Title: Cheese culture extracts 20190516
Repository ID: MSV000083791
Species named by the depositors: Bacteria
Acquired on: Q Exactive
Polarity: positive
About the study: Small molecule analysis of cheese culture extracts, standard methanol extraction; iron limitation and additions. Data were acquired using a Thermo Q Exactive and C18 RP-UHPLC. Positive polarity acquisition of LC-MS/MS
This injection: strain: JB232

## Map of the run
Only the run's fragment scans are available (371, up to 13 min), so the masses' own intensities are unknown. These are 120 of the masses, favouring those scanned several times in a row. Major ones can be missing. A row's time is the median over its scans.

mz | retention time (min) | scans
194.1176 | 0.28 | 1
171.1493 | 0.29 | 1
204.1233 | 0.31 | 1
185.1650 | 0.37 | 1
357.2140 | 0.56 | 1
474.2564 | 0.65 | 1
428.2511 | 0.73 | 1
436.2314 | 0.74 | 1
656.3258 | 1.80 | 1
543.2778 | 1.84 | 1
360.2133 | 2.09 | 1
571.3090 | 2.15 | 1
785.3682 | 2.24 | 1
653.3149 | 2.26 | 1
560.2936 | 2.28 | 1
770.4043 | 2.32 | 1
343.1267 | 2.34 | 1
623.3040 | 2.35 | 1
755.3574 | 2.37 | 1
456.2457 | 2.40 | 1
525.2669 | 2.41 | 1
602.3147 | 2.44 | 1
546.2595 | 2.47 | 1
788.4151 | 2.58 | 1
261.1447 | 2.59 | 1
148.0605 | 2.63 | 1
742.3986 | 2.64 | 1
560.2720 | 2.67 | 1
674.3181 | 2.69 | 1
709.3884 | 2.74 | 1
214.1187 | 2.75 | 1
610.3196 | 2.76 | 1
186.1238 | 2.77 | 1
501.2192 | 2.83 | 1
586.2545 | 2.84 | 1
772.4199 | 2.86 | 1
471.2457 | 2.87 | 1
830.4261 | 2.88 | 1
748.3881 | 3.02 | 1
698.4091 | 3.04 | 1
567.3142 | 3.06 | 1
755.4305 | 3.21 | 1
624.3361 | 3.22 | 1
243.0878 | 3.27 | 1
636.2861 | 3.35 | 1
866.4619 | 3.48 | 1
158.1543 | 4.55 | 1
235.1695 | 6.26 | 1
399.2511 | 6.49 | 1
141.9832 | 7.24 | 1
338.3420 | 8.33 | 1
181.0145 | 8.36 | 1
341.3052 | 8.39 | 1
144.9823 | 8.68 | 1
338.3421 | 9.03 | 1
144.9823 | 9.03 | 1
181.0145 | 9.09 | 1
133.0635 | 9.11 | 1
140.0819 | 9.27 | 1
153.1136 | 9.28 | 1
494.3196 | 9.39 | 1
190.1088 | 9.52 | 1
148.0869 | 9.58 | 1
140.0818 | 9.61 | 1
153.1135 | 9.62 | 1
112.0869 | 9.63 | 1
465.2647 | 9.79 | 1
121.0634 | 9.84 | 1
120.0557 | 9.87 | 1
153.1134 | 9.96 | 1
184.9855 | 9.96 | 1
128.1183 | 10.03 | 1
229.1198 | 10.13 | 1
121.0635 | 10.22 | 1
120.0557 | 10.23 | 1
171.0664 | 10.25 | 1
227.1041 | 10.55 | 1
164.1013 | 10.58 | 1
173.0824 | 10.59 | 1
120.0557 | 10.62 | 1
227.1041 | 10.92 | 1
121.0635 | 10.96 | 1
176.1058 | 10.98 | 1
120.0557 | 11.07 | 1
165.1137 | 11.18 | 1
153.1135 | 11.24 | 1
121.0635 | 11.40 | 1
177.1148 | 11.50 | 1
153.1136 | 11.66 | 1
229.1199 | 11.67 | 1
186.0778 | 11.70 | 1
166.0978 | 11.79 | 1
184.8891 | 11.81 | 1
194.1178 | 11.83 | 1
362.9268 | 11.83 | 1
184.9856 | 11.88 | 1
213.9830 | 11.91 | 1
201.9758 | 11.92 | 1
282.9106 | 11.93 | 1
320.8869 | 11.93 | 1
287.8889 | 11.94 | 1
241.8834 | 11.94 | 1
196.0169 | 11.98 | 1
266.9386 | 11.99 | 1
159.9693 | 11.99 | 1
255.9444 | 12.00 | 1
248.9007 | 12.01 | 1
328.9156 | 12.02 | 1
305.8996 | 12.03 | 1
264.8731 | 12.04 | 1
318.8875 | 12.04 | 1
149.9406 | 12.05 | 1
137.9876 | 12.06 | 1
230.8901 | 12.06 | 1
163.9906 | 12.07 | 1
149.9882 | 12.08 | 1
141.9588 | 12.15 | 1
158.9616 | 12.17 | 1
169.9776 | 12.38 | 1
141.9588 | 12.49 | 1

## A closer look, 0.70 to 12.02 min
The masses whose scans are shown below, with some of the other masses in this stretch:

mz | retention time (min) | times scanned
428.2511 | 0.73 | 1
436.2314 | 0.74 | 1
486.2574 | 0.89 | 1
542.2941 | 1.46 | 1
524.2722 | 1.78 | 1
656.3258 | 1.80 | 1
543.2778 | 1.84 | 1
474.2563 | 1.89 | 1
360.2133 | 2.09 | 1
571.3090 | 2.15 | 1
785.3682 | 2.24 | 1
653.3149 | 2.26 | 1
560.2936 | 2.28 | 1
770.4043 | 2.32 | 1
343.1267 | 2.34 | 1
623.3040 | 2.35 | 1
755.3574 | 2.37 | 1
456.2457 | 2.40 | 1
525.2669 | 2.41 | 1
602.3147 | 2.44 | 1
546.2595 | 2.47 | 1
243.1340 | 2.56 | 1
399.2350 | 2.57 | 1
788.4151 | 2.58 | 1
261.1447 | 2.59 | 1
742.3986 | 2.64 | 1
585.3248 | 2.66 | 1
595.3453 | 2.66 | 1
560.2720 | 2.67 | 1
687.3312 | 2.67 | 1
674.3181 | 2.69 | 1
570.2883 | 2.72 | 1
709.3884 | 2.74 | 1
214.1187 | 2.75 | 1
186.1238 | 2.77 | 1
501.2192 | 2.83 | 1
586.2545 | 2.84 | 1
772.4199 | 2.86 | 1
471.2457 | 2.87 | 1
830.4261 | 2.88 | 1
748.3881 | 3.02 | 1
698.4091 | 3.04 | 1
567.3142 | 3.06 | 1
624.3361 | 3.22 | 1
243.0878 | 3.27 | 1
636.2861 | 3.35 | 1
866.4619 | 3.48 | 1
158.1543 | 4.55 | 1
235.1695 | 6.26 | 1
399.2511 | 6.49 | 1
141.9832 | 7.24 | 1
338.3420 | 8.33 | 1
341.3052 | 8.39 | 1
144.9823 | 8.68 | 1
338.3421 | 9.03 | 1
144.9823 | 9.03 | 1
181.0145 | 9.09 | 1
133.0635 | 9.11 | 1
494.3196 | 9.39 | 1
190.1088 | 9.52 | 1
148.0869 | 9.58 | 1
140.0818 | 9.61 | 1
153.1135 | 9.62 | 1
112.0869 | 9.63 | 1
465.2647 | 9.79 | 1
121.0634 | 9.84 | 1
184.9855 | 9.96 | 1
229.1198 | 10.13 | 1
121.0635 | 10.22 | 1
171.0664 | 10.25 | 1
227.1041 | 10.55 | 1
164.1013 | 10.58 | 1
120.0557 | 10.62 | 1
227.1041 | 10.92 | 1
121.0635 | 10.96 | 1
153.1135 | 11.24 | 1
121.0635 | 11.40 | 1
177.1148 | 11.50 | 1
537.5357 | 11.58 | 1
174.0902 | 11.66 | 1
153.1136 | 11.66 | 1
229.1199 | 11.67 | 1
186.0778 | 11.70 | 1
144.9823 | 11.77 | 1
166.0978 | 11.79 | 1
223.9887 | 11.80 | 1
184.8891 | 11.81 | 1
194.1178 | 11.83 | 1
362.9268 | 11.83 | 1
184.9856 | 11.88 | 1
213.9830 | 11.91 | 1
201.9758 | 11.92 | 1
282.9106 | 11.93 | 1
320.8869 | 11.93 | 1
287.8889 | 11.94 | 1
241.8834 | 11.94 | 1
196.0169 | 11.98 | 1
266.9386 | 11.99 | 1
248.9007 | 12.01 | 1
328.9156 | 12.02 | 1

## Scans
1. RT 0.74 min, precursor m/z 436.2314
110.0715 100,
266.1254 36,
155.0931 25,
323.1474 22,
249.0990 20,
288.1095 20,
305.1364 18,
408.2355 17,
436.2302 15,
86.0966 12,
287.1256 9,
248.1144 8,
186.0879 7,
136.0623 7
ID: C19H30N7O5+; most likely C19H29N7O5 as [M+H]+. No structure assigned.
Annotated peaks:
  86.0966: C5H12N+
  110.0715: C5H8N3+
  136.0623: C5H6N5+
  155.0931: C6H11N4O+
  186.0879: C7H12N3O3+
  248.1144: C11H14N5O2+
  249.0990: C11H13N4O3+
  266.1254: C11H16N5O3+
  287.1256: C13H15N6O2+
  288.1095: C13H14N5O3+
  305.1364: C13H17N6O3+
  323.1474: C13H19N6O4+
  408.2355: C18H30N7O4+ loss of CO
  436.2302: precursor

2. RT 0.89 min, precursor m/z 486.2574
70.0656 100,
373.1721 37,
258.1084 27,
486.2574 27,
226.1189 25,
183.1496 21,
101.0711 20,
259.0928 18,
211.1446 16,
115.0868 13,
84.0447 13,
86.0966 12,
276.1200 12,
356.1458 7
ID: C21H36N5O8+; most likely C21H35N5O8 as [M+H]+. No structure assigned.
Chance of each structure for C21H35N5O8 [M+H]+:
  0.07 CCC(C)C(N)C(=O)N1CCCC1C(=O)NC(CCC(N)=O)C(=O)NC(CCC(=O)O)C(=O)O (in silico)
  0.03 CC(C)CC(N)C(=O)N1CCCC1C(=O)NC(CCC(N)=O)C(=O)NC(CCC(=O)O)C(=O)O (in silico)
  0.90 not listed
Annotated peaks:
  70.0656: C4H8N+
  84.0447: C4H6NO+
  86.0966: C5H12N+
  101.0711: C4H9N2O+
  115.0868: C5H11N2O+
  183.1496: C10H19N2O+
  211.1446: C11H19N2O2+
  226.1189: C10H16N3O3+
  258.1084: C10H16N3O5+
  259.0928: C10H15N2O6+
  276.1200: C10H18N3O6+
  356.1458: C15H22N3O7+
  373.1721: C15H25N4O7+
  486.2574: precursor

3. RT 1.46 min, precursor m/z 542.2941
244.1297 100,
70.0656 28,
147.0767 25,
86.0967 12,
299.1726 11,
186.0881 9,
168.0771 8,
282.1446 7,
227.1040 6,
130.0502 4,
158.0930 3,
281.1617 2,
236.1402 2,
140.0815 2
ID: C23H40N7O8+; most likely C23H39N7O8 as [M+H]+. No structure assigned. Class: Polypeptides.
Chance of each structure for C23H39N7O8 [M+H]+:
  0.10 CC(C)CC(NC(=O)CNC(=O)C(N)CCC(N)=O)C(=O)N1CCCC1C(=O)NC(CCC(N)=O)C(=O)O (in silico)
  0.03 CCC(C)C(NC(=O)CNC(=O)C(N)CCC(N)=O)C(=O)N1CCCC1C(=O)NC(CCC(N)=O)C(=O)O (in silico)
  0.87 not listed
Annotated peaks:
  70.0656: C4H8N+
  86.0967: C5H12N+
  130.0502: C5H8NO3+
  147.0767: C5H11N2O3+
  168.0771: C7H10N3O2+
  186.0881: C7H12N3O3+
  244.1297: C10H18N3O4+
  282.1446: C13H20N3O4+
  299.1726: C13H23N4O4+

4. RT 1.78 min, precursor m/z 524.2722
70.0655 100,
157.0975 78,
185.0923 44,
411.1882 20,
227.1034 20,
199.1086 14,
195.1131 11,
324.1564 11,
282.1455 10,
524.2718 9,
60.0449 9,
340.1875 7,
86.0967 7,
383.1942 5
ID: C24H38N5O8+; most likely C24H37N5O8 as [M+H]+. No structure assigned.
Annotated peaks:
  60.0449: C2H6NO+
  70.0655: C4H8N+
  86.0967: C5H12N+
  157.0975: C7H13N2O2+
  185.0923: C8H13N2O3+
  195.1131: C10H15N2O2+
  199.1086: C9H15N2O3+
  227.1034: C10H15N2O4+
  282.1455: C13H20N3O4+
  324.1564: C15H22N3O5+
  340.1875: C16H26N3O5+
  411.1882: C18H27N4O7+
  524.2718: precursor

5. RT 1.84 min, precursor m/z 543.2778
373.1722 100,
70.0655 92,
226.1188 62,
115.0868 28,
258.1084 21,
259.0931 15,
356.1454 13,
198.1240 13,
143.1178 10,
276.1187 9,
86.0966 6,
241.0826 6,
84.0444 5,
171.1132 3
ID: C23H39N6O9+; most likely C23H38N6O9 as [M+H]+. No structure assigned.
Chance of each structure for C23H38N6O9 [M+H]+:
  0.10 CCC(C)C(NC(=O)CN)C(=O)N1CCCC1C(=O)NC(CCC(N)=O)C(=O)NC(CCC(=O)O)C(=O)O (in silico)
  0.07 CC(C)CC(NC(=O)CN)C(=O)N1CCCC1C(=O)NC(CCC(N)=O)C(=O)NC(CCC(=O)O)C(=O)O (in silico)
  0.83 not listed
Annotated peaks:
  70.0655: C4H8N+
  84.0444: C4H6NO+
  86.0966: C5H12N+
  115.0868: C5H11N2O+
  143.1178: C7H15N2O+
  198.1240: C9H16N3O2+
  226.1188: C10H16N3O3+
  241.0826: C10H13N2O5+
  258.1084: C10H16N3O5+
  259.0931: C10H15N2O6+
  276.1187: C10H18N3O6+
  356.1454: C15H22N3O7+
  373.1722: C15H25N4O7+

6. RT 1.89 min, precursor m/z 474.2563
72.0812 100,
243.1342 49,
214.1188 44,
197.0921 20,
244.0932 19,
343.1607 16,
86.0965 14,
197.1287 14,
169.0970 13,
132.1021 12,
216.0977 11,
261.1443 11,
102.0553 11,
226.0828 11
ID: C20H36N5O8+; most likely C20H35N5O8 as [M+H]+. No structure assigned.
Chance of each structure for C20H35N5O8 [M+H]+:
  0.10 CC(C)CC(NC(=O)C(CCC(=O)O)NC(=O)C(CC(N)=O)NC(=O)C(N)C(C)C)C(=O)O (in silico)
  0.05 CCC(C)C(NC(=O)C(CCC(=O)O)NC(=O)C(CC(N)=O)NC(=O)C(N)C(C)C)C(=O)O (in silico)
  0.85 not listed
Annotated peaks:
  72.0812: C4H10N+
  86.0965: C5H12N+
  102.0553: C4H8NO2+
  132.1021: C6H14NO2+
  169.0970: C8H13N2O2+
  197.0921: C9H13N2O3+
  197.1287: C10H17N2O2+
  214.1188: C9H16N3O3+
  216.0977: C8H14N3O4+
  226.0828: C9H12N3O4+
  243.1342: C11H19N2O4+
  244.0932: C9H14N3O5+
  261.1443: C11H21N2O5+

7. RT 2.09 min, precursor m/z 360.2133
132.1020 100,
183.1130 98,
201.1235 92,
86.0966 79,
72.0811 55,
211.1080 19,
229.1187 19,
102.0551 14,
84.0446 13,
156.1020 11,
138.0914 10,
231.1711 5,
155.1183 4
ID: Tentatively Glu-Val-Leu, CC(C)CC(NC(=O)C(NC(=O)C(N)CCC(=O)O)C(C)C)C(=O)O or a related isomer (C16H29N3O6, [M+H]+). Class: Carboxylic acids and derivatives.
Chance of each structure for C16H29N3O6 [M+H]+:
  0.26 Glu-Val-Leu, CC(C)CC(NC(=O)C(NC(=O)C(N)CCC(=O)O)C(C)C)C(=O)O
  0.05 Glu-Val-Ile, CCC(C)C(NC(=O)C(NC(=O)C(N)CCC(=O)O)C(C)C)C(=O)O
  0.69 not listed
Annotated peaks:
  72.0811: C4H10N+
  84.0446: C4H6NO+
  86.0966: C5H12N+
  102.0551: C4H8NO2+
  132.1020: C6H14NO2+
  138.0914: C8H12NO+
  155.1183: C8H15N2O+
  156.1020: C8H14NO2+
  183.1130: C9H15N2O2+
  201.1235: C9H17N2O3+
  211.1080: C10H15N2O3+
  229.1187: C10H17N2O4+
  231.1711: C11H23N2O3+

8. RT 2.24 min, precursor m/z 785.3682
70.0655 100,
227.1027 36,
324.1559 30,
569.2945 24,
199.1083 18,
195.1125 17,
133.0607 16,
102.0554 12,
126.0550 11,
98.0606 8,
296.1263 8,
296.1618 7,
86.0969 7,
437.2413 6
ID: C33H53N8O14+; most likely C33H52N8O14 as [M+H]+. No structure assigned. Class: Polypeptides.
Chance of each structure for C33H52N8O14 [M+H]+:
  0.10 CC(C)CC(NC(=O)C(CCC(=O)O)NC(=O)C1CCCN1C(=O)C1CCCN1C(=O)C(CO)NC(=O)C(N)CCC(=O)O)C(=O)NC(CC(N)=O)C(=O)O (in silico)
  0.04 CCC(C)C(NC(=O)C(CCC(=O)O)NC(=O)C1CCCN1C(=O)C1CCCN1C(=O)C(CO)NC(=O)C(N)CCC(=O)O)C(=O)NC(CC(N)=O)C(=O)O (in silico)
  0.86 not listed
Annotated peaks:
  70.0655: C4H8N+
  86.0969: C5H12N+
  98.0606: C5H8NO+
  102.0554: C4H8NO2+
  126.0550: C6H8NO2+
  133.0607: C4H9N2O3+
  195.1125: C10H15N2O2+
  199.1083: C9H15N2O3+
  227.1027: C10H15N2O4+
  296.1263: C14H14N7O+
  324.1559: C15H22N3O5+
  569.2945: C25H41N6O9+

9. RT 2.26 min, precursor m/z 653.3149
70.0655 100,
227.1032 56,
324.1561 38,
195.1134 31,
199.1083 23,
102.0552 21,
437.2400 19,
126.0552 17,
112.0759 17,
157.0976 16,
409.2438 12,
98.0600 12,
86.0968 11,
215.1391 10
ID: Small ions: 157.0976 C7H13N2O2+, 126.0552 C6H8NO2+, 112.0759 C6H10NO+, 102.0552 C4H8NO2+, 98.0600 C5H8NO+, 86.0968 C5H12N+, 70.0655 C4H8N+. Commonly read as 70.0655 (proline immonium), though other structures fit. No formula scored well. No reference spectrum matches.

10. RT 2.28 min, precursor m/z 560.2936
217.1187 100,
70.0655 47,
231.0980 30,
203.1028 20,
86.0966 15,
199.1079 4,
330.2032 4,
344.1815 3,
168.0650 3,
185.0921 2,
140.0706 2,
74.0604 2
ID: C24H42N5O10+; most likely C24H41N5O10 as [M+H]+. No structure assigned. Class: Polypeptides.
Chance of each structure for C24H41N5O10 [M+H]+:
  0.20 CCC(C)C(NC(=O)C(CCC(=O)O)NC(=O)C(N)C(C)O)C(=O)N1CCCC1C(=O)NC(C(=O)O)C(C)O (in silico)
  0.80 not listed
Annotated peaks:
  70.0655: C4H8N+
  86.0966: C5H12N+
  199.1079: C9H15N2O3+
  203.1028: C8H15N2O4+
  217.1187: C9H17N2O4+
  231.0980: C9H15N2O5+

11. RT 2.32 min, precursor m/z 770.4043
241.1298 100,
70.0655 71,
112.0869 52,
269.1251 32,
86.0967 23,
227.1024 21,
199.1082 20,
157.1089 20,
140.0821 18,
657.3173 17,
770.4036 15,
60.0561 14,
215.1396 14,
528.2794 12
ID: Small ions: 157.1089 C6H13N4O+, 140.0821 C6H10N3O+, 112.0869 C5H10N3+, 86.0967 C5H12N+, 70.0655 C4H8N+. Commonly read as 86.0967 (leucine or isoleucine immonium), 70.0655 (proline immonium), though other structures fit. No formula scored well. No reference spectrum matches.

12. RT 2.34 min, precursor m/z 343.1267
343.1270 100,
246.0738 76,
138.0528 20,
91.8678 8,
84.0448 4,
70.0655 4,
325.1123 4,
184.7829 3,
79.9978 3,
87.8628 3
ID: C16H20N2NaO5+; most likely C16H20N2O5 as [M+Na]+. No structure assigned.
Chance of each structure for C16H20N2O5 [M+Na]+:
  0.39 Z-ala-pro-oh, CC(NC(=O)OCc1ccccc1)C(=O)N1CCCC1C(=O)O
  0.06 O=C(CC(Cc1ccccc1)C(=O)N1CCCC1C(=O)O)NO
  0.55 not listed
Annotated peaks:
  70.0655: C4H8N+
  84.0448: C4H6NO+
  138.0528: C5H9NNaO2+
  246.0738: C11H13NNaO4+ loss of C5H7NO
  343.1270: precursor

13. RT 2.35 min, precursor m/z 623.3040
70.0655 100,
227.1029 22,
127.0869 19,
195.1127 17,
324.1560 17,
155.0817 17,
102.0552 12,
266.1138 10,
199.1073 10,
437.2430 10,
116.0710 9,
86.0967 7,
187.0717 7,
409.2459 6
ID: C28H43N6O10+; most likely C28H42N6O10 as [M+H]+. No structure assigned. Class: Carboxylic acids and derivatives.
Annotated peaks:
  70.0655: C4H8N+
  86.0967: C5H12N+
  102.0552: C4H8NO2+
  116.0710: C5H10NO2+
  127.0869: C6H11N2O+
  155.0817: C7H11N2O2+
  187.0717: C7H11N2O4+
  195.1127: C10H15N2O2+
  199.1073: C9H15N2O3+
  227.1029: C10H15N2O4+
  266.1138: C12H16N3O4+
  324.1560: C15H22N3O5+
  409.2459: C20H33N4O5+

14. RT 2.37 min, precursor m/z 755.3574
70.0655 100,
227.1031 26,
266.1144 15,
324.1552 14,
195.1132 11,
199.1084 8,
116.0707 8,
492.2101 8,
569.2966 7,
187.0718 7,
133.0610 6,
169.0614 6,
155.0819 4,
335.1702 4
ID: C32H51N8O13+; most likely C32H50N8O13 as [M+H]+. No structure assigned. Class: Polypeptides.
Annotated peaks:
  70.0655: C4H8N+
  116.0707: C5H10NO2+
  133.0610: C4H9N2O3+
  155.0819: C7H11N2O2+
  169.0614: C7H9N2O3+
  187.0718: C7H11N2O4+
  195.1132: C10H15N2O2+
  199.1084: C9H15N2O3+
  227.1031: C10H15N2O4+
  324.1552: C15H22N3O5+
  335.1702: C15H27O8+
  492.2101: C22H30N5O8+

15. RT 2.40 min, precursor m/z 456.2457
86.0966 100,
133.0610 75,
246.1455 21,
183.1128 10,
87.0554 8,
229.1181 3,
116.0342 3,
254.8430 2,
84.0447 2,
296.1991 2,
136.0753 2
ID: The ion is C20H34N5O7+. Class: Polypeptides.
Annotated peaks:
  86.0966: C5H12N+
  87.0554: C3H7N2O+
  133.0610: C4H9N2O3+
  183.1128: C9H15N2O2+
  246.1455: C10H20N3O4+

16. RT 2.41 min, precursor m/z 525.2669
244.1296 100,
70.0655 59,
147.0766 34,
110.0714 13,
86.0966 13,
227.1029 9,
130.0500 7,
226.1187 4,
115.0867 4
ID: The ion is C23H37N6O8+. Class: Polypeptides.
Annotated peaks:
  70.0655: C4H8N+
  86.0966: C5H12N+
  110.0714: C5H8N3+
  130.0500: C5H8NO3+
  147.0766: C5H11N2O3+
  227.1029: C10H15N2O4+
  244.1296: C10H18N3O4+

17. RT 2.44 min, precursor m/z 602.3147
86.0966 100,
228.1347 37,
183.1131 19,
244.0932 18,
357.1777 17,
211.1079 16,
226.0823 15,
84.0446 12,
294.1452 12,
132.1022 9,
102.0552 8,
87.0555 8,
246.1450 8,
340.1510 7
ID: C25H44N7O10+; most likely C25H43N7O10 as [M+H]+. No structure assigned.
Annotated peaks:
  84.0446: C4H6NO+
  86.0966: C5H12N+
  87.0555: C3H7N2O+
  102.0552: C4H8NO2+
  132.1022: C6H14NO2+
  183.1131: C9H15N2O2+
  211.1079: C10H15N2O3+
  226.0823: C9H12N3O4+
  228.1347: C10H18N3O3+
  244.0932: C9H14N3O5+
  246.1450: C10H20N3O4+
  294.1452: C14H20N3O4+
  340.1510: C15H22N3O6+
  357.1777: C15H25N4O6+

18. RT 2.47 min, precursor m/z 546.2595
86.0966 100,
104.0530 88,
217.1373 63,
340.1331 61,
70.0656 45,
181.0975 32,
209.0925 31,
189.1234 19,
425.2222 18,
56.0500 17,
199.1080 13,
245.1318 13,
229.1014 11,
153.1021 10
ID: C23H40N5O8S+; most likely C23H39N5O8S as [M+H]+. No structure assigned.
Chance of each structure for C23H39N5O8S [M+H]+:
  0.12 CSCCC(NC(=O)C1CCCN1C(=O)C(N)CCC(=O)O)C(=O)NC(CC(C)C)C(=O)NCC(=O)O (in silico)
  0.04 CCC(C)C(NC(=O)C(CCSC)NC(=O)C1CCCN1C(=O)C(N)CCC(=O)O)C(=O)NCC(=O)O (in silico)
  0.84 not listed
Annotated peaks:
  56.0500: C3H6N+
  70.0656: C4H8N+
  86.0966: C5H12N+
  104.0530: C4H10NS+
  153.1021: C8H13N2O+
  181.0975: C9H13N2O2+
  189.1234: C8H17N2O3+
  199.1080: C9H15N2O3+
  209.0925: C10H13N2O3+
  217.1373: C10H21N2OS+
  245.1318: C11H21N2O2S+
  340.1331: C15H22N3O4S+

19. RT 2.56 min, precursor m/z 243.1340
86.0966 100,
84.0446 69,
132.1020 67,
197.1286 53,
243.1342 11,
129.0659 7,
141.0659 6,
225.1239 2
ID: The ion is C11H19N2O4+. Class: Carboxylic acids and derivatives.
Annotated peaks:
  84.0446: C4H6NO+
  86.0966: C5H12N+
  129.0659: C5H9N2O2+
  132.1020: C6H14NO2+
  141.0659: C6H9N2O2+
  197.1286: C10H17N2O2+ loss of CH2O2
  243.1342: precursor

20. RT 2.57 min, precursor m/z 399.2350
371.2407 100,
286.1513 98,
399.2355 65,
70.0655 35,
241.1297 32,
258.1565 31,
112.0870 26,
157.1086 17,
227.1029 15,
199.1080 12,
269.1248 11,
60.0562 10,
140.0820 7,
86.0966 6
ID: Best ion formula, uncertain: C17H31N6O5+.
Annotated peaks:
  70.0655: C4H8N+
  86.0966: C5H12N+
  112.0870: C5H10N3+
  140.0820: C6H10N3O+
  157.1086: C6H13N4O+
  199.1080: C9H15N2O3+
  227.1029: C10H15N2O4+
  241.1297: C10H17N4O3+
  258.1565: C10H20N5O3+
  269.1248: C11H17N4O4+
  286.1513: C11H20N5O4+
  371.2407: C16H31N6O4+ loss of CO
  399.2355: precursor

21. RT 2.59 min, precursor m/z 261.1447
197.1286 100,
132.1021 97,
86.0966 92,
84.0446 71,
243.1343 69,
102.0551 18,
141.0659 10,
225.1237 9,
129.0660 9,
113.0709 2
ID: Tentatively Glu-Leu, CC(C)CC(NC(=O)C(N)CCC(=O)O)C(=O)O or a related isomer (C11H20N2O5, [M+H]+). Class: Carboxylic acids and derivatives.
Chance of each structure for C11H20N2O5 [M+H]+:
  0.31 Glu-Leu, CC(C)CC(NC(=O)C(N)CCC(=O)O)C(=O)O
  0.04 glutamylisoleucine, CCC(C)C(NC(=O)C(N)CCC(=O)O)C(=O)O
  0.65 not listed
Annotated peaks:
  84.0446: C4H6NO+
  86.0966: C5H12N+
  102.0551: C4H8NO2+
  129.0660: C5H9N2O2+
  132.1021: C6H14NO2+
  141.0659: C6H9N2O2+
  197.1286: C10H17N2O2+ loss of CH2O2 + H2O
  225.1237: C11H17N2O3+ loss of 2 H2O
  243.1343: C11H19N2O4+ loss of H2O

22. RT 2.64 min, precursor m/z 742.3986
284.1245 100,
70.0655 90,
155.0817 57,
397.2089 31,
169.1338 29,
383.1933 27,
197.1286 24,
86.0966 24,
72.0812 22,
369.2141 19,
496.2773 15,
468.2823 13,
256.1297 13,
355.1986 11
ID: C33H56N7O12+; most likely C33H55N7O12 as [M+H]+. No structure assigned.
Chance of each structure for C33H55N7O12 [M+H]+:
  0.43 CCC(C)C(NC(=O)C(CCC(=O)O)NC(=O)CNC(=O)C1CCCN1C(=O)C(N)C(C)C)C(=O)NC(C(=O)NC(CCC(=O)O)C(=O)O)C(C)C
  0.03 CC(C)CC(NC(=O)C(CCC(=O)O)NC(=O)CNC(=O)C1CCCN1C(=O)C(N)C(C)C)C(=O)NC(C(=O)NC(CCC(=O)O)C(=O)O)C(C)C (in silico)
  0.54 not listed
Annotated peaks:
  70.0655: C4H8N+
  72.0812: C4H10N+
  86.0966: C5H12N+
  155.0817: C7H11N2O2+
  169.1338: C9H17N2O+
  197.1286: C10H17N2O2+
  256.1297: C11H18N3O4+
  284.1245: C12H18N3O5+
  355.1986: C16H27N4O5+
  369.2141: C17H29N4O5+
  383.1933: C17H27N4O6+
  397.2089: C18H29N4O6+

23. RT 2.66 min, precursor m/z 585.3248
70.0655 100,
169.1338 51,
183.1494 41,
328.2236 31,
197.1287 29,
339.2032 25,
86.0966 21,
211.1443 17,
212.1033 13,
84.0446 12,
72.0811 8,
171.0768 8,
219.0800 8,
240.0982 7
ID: Tentatively CC(C)CC(NC(=O)C(NC(=O)C1CCCN1C(=O)C(CCC(=O)O)NC(=O)C(N)CCC(N)=O)C(C)C)C(=O)O or a related isomer (C26H44N6O9, [M+H]+).
Chance of each structure for C26H44N6O9 [M+H]+:
  0.10 CC(C)CC(NC(=O)C(NC(=O)C1CCCN1C(=O)C(CCC(=O)O)NC(=O)C(N)CCC(N)=O)C(C)C)C(=O)O
  0.90 not listed
Annotated peaks:
  70.0655: C4H8N+
  72.0811: C4H10N+
  84.0446: C4H6NO+
  86.0966: C5H12N+
  169.1338: C9H17N2O+
  171.0768: C7H11N2O3+
  183.1494: C10H19N2O+
  197.1287: C10H17N2O2+
  211.1443: C11H19N2O2+
  212.1033: C9H14N3O3+
  219.0800: C16H11O+
  240.0982: C10H14N3O4+
  328.2236: C16H30N3O4+
  339.2032: C16H27N4O4+

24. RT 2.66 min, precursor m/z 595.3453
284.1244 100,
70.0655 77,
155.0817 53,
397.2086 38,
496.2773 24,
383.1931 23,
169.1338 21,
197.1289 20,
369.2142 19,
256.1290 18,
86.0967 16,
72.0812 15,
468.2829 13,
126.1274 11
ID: C28H47N6O8+; most likely C28H46N6O8 as [M+H]+. No structure assigned. Class: Carboxylic acids and derivatives.
Annotated peaks:
  70.0655: C4H8N+
  72.0812: C4H10N+
  86.0967: C5H12N+
  126.1274: C8H16N+
  155.0817: C7H11N2O2+
  169.1338: C9H17N2O+
  197.1289: C10H17N2O2+
  256.1290: C11H18N3O4+
  284.1244: C12H18N3O5+
  369.2142: C17H29N4O5+
  383.1931: C17H27N4O6+
  397.2086: C18H29N4O6+
  468.2829: C22H38N5O6+
  496.2773: C23H38N5O7+ loss of C5H9NO

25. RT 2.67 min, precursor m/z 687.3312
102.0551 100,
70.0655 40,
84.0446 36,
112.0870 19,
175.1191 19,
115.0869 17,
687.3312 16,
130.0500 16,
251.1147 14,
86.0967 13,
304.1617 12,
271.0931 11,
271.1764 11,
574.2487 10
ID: Small ions: 130.0500 C5H8NO3+, 115.0869 C5H11N2O+, 112.0870 C5H10N3+, 102.0551 C4H8NO2+, 86.0967 C5H12N+, 84.0446 C4H6NO+, 70.0655 C4H8N+. Commonly read as 84.0446 (glutamate or glutamine fragment), 70.0655 (proline immonium), though other structures fit. No formula scored well. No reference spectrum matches.

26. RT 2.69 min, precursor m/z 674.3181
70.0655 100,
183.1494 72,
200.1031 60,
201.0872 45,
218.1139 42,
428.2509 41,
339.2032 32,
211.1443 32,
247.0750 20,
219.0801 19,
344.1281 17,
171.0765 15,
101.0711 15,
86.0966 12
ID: C28H48N7O10S+; most likely C28H47N7O10S as [M+H]+. No structure assigned. Class: Polypeptides.
Annotated peaks:
  70.0655: C4H8N+
  86.0966: C5H12N+
  101.0711: C4H9N2O+
  171.0765: C7H11N2O3+
  183.1494: C10H19N2O+
  200.1031: C8H14N3O3+
  201.0872: C8H13N2O4+
  211.1443: C11H19N2O2+
  218.1139: C8H16N3O4+
  339.2032: C16H27N4O4+

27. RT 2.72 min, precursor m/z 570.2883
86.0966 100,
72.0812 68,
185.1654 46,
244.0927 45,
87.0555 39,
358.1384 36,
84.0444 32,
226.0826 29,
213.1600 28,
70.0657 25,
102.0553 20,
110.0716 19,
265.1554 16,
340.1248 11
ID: C24H40N7O9+; most likely C24H39N7O9 as [M+H]+. No structure assigned.
Annotated peaks:
  70.0657: C4H8N+
  72.0812: C4H10N+
  84.0444: C4H6NO+
  86.0966: C5H12N+
  87.0555: C3H7N2O+
  102.0553: C4H8NO2+
  110.0716: C5H8N3+
  185.1654: C10H21N2O+
  213.1600: C11H21N2O2+
  226.0826: C9H12N3O4+
  244.0927: C9H14N3O5+
  265.1554: C14H21N2O3+
  340.1248: C13H18N5O6+
  358.1384: C15H22N2O8+•

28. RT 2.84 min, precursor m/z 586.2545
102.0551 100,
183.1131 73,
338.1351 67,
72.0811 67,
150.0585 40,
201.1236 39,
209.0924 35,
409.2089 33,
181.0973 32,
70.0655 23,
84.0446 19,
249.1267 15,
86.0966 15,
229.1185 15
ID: Best ion formula, uncertain: C25H40N5O9S+.
Chance of each structure for C25H39N5O9S [M+H]+:
  0.10 CSCCC(NC(=O)C(NC(=O)C(CCC(=O)O)NC(=O)C1CCCN1C(=O)C1CCC(=O)N1)C(C)C)C(=O)O (in silico)
  0.90 not listed
Annotated peaks:
  70.0655: C4H8N+
  72.0811: C4H10N+
  84.0446: C4H6NO+
  86.0966: C5H12N+
  102.0551: C4H8NO2+
  150.0585: C5H12NO2S+
  181.0973: C9H13N2O2+
  183.1131: C9H15N2O2+
  201.1236: C9H17N2O3+
  209.0924: C10H13N2O3+
  229.1185: C10H17N2O4+
  249.1267: C10H21N2O3S+
  338.1351: C15H20N3O6+
  409.2089: C19H29N4O6+

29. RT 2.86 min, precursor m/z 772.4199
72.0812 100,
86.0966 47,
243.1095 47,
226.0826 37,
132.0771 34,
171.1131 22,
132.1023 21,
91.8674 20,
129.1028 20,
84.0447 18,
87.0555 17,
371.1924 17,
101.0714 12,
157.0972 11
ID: C33H58N9O12+; most likely C33H57N9O12 as [M+H]+. No structure assigned.
Annotated peaks:
  72.0812: C4H10N+
  84.0447: C4H6NO+
  86.0966: C5H12N+
  87.0555: C3H7N2O+
  101.0714: C4H9N2O+
  129.1028: C6H13N2O+
  132.0771: C4H10N3O2+
  132.1023: C6H14NO2+
  157.0972: C7H13N2O2+
  171.1131: C8H15N2O2+
  226.0826: C9H12N3O4+
  243.1095: C9H15N4O4+

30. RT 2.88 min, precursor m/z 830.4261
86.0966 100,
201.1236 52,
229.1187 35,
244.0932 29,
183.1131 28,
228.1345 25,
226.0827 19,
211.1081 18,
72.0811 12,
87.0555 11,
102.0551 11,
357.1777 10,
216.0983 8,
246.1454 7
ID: C35H60N9O14+; most likely C35H59N9O14 as [M+H]+. No structure assigned.
Annotated peaks:
  72.0811: C4H10N+
  86.0966: C5H12N+
  87.0555: C3H7N2O+
  102.0551: C4H8NO2+
  183.1131: C9H15N2O2+
  201.1236: C9H17N2O3+
  211.1081: C10H15N2O3+
  216.0983: C8H14N3O4+
  226.0827: C9H12N3O4+
  228.1345: C10H18N3O3+
  229.1187: C10H17N2O4+
  244.0932: C9H14N3O5+
  246.1454: C10H20N3O4+
  357.1777: C15H25N4O6+

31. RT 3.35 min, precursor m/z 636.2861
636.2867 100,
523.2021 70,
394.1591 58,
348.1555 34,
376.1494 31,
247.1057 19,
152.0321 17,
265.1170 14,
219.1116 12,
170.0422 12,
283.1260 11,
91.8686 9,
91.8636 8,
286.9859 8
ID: C27H43N5NaO11+; most likely C27H43N5O11 as [M+Na]+. No structure assigned. Another ion of the same compound would help confirm this.
Annotated peaks:
  152.0321: C5H7NNaO3+
  170.0422: C5H9NNaO4+
  247.1057: C11H16N2NaO3+
  265.1170: C11H18N2NaO4+
  348.1555: C17H22N3O5+
  376.1494: C16H23N3NaO6+
  394.1591: C16H25N3NaO7+
  523.2021: C21H32N4NaO10+
  636.2867: precursor

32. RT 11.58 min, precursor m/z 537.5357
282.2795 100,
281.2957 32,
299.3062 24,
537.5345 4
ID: Tentatively N-[2-(hexadecanoylamino)ethyl]hexadecanamide, CCCCCCCCCCCCCCCC(=O)NCCNC(=O)CCCCCCCCCCCCCCC or a related isomer (C34H68N2O2, [M+H]+). Class: Fatty Acyls.
Annotated peaks:
  281.2957: C18H37N2+
  282.2795: C18H36NO+
  299.3062: C18H39N2O+
  537.5345: precursor

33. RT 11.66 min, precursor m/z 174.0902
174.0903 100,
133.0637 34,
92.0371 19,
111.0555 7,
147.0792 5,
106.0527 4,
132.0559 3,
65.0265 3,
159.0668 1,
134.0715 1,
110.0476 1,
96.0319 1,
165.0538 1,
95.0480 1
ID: Losses from the precursor: HCN to 147.0792. Small ions: 132.0559 C7H6N3+. No formula scored well. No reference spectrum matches.

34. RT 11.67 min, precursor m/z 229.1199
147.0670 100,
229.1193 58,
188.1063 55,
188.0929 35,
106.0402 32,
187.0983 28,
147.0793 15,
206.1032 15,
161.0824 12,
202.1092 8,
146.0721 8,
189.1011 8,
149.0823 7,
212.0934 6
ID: Best ion formula, uncertain: C11H13N6+.
Annotated peaks:
  106.0402: C5H4N3+
  146.0721: C8H8N3+ loss of C3H5N3
  147.0670: C7H7N4+ loss of C4H6N2
  147.0793: C8H9N3+•
  149.0823: C7H9N4+ loss of C4H4N2
  161.0824: C8H9N4+ loss of C3H4N2
  187.0983: C10H11N4+ loss of CH2N2
  188.0929: C9H10N5+ loss of C2H3N
  188.1063: C10H12N4+•
  202.1092: C10H12N5+ loss of HCN
  212.0934: C11H10N5+ loss of NH3
  229.1193: precursor

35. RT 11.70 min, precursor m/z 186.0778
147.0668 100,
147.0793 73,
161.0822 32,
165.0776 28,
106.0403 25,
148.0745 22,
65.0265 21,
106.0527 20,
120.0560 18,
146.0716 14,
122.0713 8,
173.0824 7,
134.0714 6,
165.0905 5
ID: The ion is C9H8N5+. This scan alone may not settle the call.
Chance of each structure for C9H7N5 [M+H]+:
  0.21 CC1=NC2=CC=CC3=NC=NC(=N1)N23
  0.79 not listed
Annotated peaks:
  65.0265: C4H3N+•
  106.0403: C5H4N3+ loss of C4H4N2
  106.0527: C6H6N2+•
  120.0560: C6H6N3+ loss of C3H2N2
  146.0716: C8H8N3+ loss of CN2
  147.0668: C7H7N4+ loss of C2HN

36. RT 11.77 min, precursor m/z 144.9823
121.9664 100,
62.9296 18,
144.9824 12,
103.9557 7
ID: Reads as inorganic or metal-containing ion.

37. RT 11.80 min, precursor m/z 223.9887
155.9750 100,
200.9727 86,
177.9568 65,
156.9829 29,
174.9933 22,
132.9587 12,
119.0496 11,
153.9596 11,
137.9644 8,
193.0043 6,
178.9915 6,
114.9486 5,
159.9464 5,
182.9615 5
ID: Reads as inorganic or metal-containing ion.

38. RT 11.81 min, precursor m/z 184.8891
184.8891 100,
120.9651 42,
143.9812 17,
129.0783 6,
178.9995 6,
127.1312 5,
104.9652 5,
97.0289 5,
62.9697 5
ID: Reads as inorganic or metal-containing ion.

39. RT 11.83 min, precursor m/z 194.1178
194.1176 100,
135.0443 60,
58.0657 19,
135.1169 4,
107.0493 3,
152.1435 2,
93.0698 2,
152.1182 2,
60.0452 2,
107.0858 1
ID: Tentatively (4-carboxyphenyl)methyl-trimethylazanium, C[N+](C)(C)Cc1ccc(C(=O)O)cc1 or a related isomer (C11H16NO2, [M]+).
Chance of each structure for C11H16NO2 [M]+:
  0.34 (4-carboxyphenyl)methyl-trimethylazanium, C[N+](C)(C)Cc1ccc(C(=O)O)cc1
  0.06 (3-carboxyphenyl)methyl-trimethylazanium, C[N+](C)(C)Cc1cccc(C(=O)O)c1
  0.60 not listed
Annotated peaks:
  58.0657: C3H8N+
  107.0493: C7H7O+ loss of C4H9NO
  135.0443: C8H7O2+ loss of C3H9N
  135.1169: C10H15+ loss of CHNO2
  194.1176: precursor

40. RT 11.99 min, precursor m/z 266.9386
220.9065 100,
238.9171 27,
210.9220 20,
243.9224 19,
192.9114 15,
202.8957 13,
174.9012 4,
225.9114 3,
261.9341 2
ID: Reads as inorganic or metal-containing ion.

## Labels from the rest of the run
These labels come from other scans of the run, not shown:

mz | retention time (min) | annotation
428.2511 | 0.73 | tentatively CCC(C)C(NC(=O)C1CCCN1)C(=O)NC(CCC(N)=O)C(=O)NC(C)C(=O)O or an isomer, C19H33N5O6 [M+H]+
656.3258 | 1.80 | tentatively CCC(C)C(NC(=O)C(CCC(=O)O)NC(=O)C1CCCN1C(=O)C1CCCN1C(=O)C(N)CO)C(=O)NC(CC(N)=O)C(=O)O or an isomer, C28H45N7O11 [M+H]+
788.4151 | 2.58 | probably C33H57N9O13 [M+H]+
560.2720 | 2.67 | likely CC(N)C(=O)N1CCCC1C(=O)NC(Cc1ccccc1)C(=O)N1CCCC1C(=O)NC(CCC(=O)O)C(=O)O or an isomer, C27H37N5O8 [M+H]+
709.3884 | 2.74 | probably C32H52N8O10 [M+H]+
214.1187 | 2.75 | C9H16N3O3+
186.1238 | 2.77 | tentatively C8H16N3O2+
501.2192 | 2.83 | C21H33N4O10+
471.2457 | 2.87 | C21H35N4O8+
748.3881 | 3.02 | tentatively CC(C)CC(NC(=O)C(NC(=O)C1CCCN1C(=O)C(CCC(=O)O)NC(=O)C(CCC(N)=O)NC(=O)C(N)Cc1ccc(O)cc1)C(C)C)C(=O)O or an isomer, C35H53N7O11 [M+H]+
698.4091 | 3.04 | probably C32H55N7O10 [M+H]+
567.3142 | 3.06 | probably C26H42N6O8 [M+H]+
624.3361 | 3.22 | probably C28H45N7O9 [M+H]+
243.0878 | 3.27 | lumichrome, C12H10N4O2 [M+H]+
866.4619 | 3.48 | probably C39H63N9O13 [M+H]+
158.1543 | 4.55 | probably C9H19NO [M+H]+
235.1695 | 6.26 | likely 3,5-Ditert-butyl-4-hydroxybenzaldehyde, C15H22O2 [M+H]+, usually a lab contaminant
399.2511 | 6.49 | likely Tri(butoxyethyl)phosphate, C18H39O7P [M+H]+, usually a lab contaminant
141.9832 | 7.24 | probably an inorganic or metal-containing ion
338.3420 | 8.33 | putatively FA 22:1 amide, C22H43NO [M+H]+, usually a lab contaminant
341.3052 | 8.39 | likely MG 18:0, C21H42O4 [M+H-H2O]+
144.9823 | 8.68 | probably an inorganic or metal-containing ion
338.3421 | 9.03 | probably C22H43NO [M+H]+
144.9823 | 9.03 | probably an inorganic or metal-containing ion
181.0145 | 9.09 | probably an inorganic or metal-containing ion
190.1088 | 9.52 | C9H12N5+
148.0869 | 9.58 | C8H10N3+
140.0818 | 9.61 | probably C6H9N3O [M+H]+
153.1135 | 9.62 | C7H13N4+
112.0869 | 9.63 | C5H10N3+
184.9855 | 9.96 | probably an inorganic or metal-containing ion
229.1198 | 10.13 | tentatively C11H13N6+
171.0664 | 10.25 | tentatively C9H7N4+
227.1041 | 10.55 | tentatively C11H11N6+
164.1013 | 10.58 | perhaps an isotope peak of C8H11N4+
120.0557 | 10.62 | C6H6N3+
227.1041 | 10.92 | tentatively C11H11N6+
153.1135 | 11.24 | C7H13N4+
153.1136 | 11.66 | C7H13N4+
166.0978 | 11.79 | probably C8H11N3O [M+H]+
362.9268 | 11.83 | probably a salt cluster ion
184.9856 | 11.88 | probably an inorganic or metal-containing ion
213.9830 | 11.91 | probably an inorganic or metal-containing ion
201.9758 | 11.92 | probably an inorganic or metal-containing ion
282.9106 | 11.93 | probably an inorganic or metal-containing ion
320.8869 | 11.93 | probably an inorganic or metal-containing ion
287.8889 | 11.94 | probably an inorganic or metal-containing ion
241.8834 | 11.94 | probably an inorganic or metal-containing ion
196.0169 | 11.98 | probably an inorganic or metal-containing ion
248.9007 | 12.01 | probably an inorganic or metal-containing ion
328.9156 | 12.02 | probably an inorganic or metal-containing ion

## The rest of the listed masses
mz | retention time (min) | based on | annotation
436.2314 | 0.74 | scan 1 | probably C19H29N7O5 [M+H]+
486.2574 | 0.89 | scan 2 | probably C21H35N5O8 [M+H]+
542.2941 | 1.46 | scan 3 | probably C23H39N7O8 [M+H]+
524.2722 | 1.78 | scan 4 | probably C24H37N5O8 [M+H]+
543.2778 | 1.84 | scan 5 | probably C23H38N6O9 [M+H]+
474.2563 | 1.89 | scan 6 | probably C20H35N5O8 [M+H]+
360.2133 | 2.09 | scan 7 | tentatively Glu-Val-Leu or an isomer, C16H29N3O6 [M+H]+
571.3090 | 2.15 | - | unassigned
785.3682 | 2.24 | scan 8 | probably C33H52N8O14 [M+H]+
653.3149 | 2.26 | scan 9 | unassigned
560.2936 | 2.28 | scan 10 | probably C24H41N5O10 [M+H]+
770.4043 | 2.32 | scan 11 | unassigned
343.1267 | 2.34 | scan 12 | probably C16H20N2O5 [M+Na]+
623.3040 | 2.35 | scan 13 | probably C28H42N6O10 [M+H]+
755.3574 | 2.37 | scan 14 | probably C32H50N8O13 [M+H]+
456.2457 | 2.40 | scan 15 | C20H34N5O7+
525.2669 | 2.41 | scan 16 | C23H37N6O8+
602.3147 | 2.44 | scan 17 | probably C25H43N7O10 [M+H]+
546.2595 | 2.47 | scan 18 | probably C23H39N5O8S [M+H]+
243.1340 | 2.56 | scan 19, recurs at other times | C11H19N2O4+ (perhaps background, or a peak's tail)
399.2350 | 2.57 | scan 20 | tentatively C17H31N6O5+
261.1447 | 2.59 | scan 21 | tentatively Glu-Leu or an isomer, C11H20N2O5 [M+H]+
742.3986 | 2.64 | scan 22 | probably C33H55N7O12 [M+H]+
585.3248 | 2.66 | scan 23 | tentatively CC(C)CC(NC(=O)C(NC(=O)C1CCCN1C(=O)C(CCC(=O)O)NC(=O)C(N)CCC(N)=O)C(C)C)C(=O)O or an isomer, C26H44N6O9 [M+H]+
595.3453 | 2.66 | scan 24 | probably C28H46N6O8 [M+H]+
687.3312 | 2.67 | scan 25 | unassigned
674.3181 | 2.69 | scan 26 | probably C28H47N7O10S [M+H]+
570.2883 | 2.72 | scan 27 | probably C24H39N7O9 [M+H]+
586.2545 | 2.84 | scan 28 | tentatively C25H40N5O9S+
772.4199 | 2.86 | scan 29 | probably C33H57N9O12 [M+H]+
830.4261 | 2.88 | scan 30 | probably C35H59N9O14 [M+H]+
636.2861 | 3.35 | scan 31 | probably C27H43N5O11 [M+Na]+
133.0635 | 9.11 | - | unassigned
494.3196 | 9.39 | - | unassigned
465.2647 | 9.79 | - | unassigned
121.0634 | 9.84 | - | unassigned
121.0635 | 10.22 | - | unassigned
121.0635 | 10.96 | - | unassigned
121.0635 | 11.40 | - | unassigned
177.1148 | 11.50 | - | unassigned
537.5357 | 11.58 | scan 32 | tentatively N-[2-(hexadecanoylamino)ethyl]hexadecanamide or an isomer, C34H68N2O2 [M+H]+, usually a lab contaminant
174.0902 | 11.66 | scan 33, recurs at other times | unassigned (perhaps background, or a peak's tail)
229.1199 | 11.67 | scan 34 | tentatively C11H13N6+
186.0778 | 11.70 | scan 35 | probably C9H8N5+
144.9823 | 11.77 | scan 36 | probably an inorganic or metal-containing ion
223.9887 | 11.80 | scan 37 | probably an inorganic or metal-containing ion
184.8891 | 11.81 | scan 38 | probably an inorganic or metal-containing ion
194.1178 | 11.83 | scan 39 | tentatively (4-carboxyphenyl)methyl-trimethylazanium or an isomer, C11H16NO2 [M]+, usually a lab contaminant
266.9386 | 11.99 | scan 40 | probably an inorganic or metal-containing ion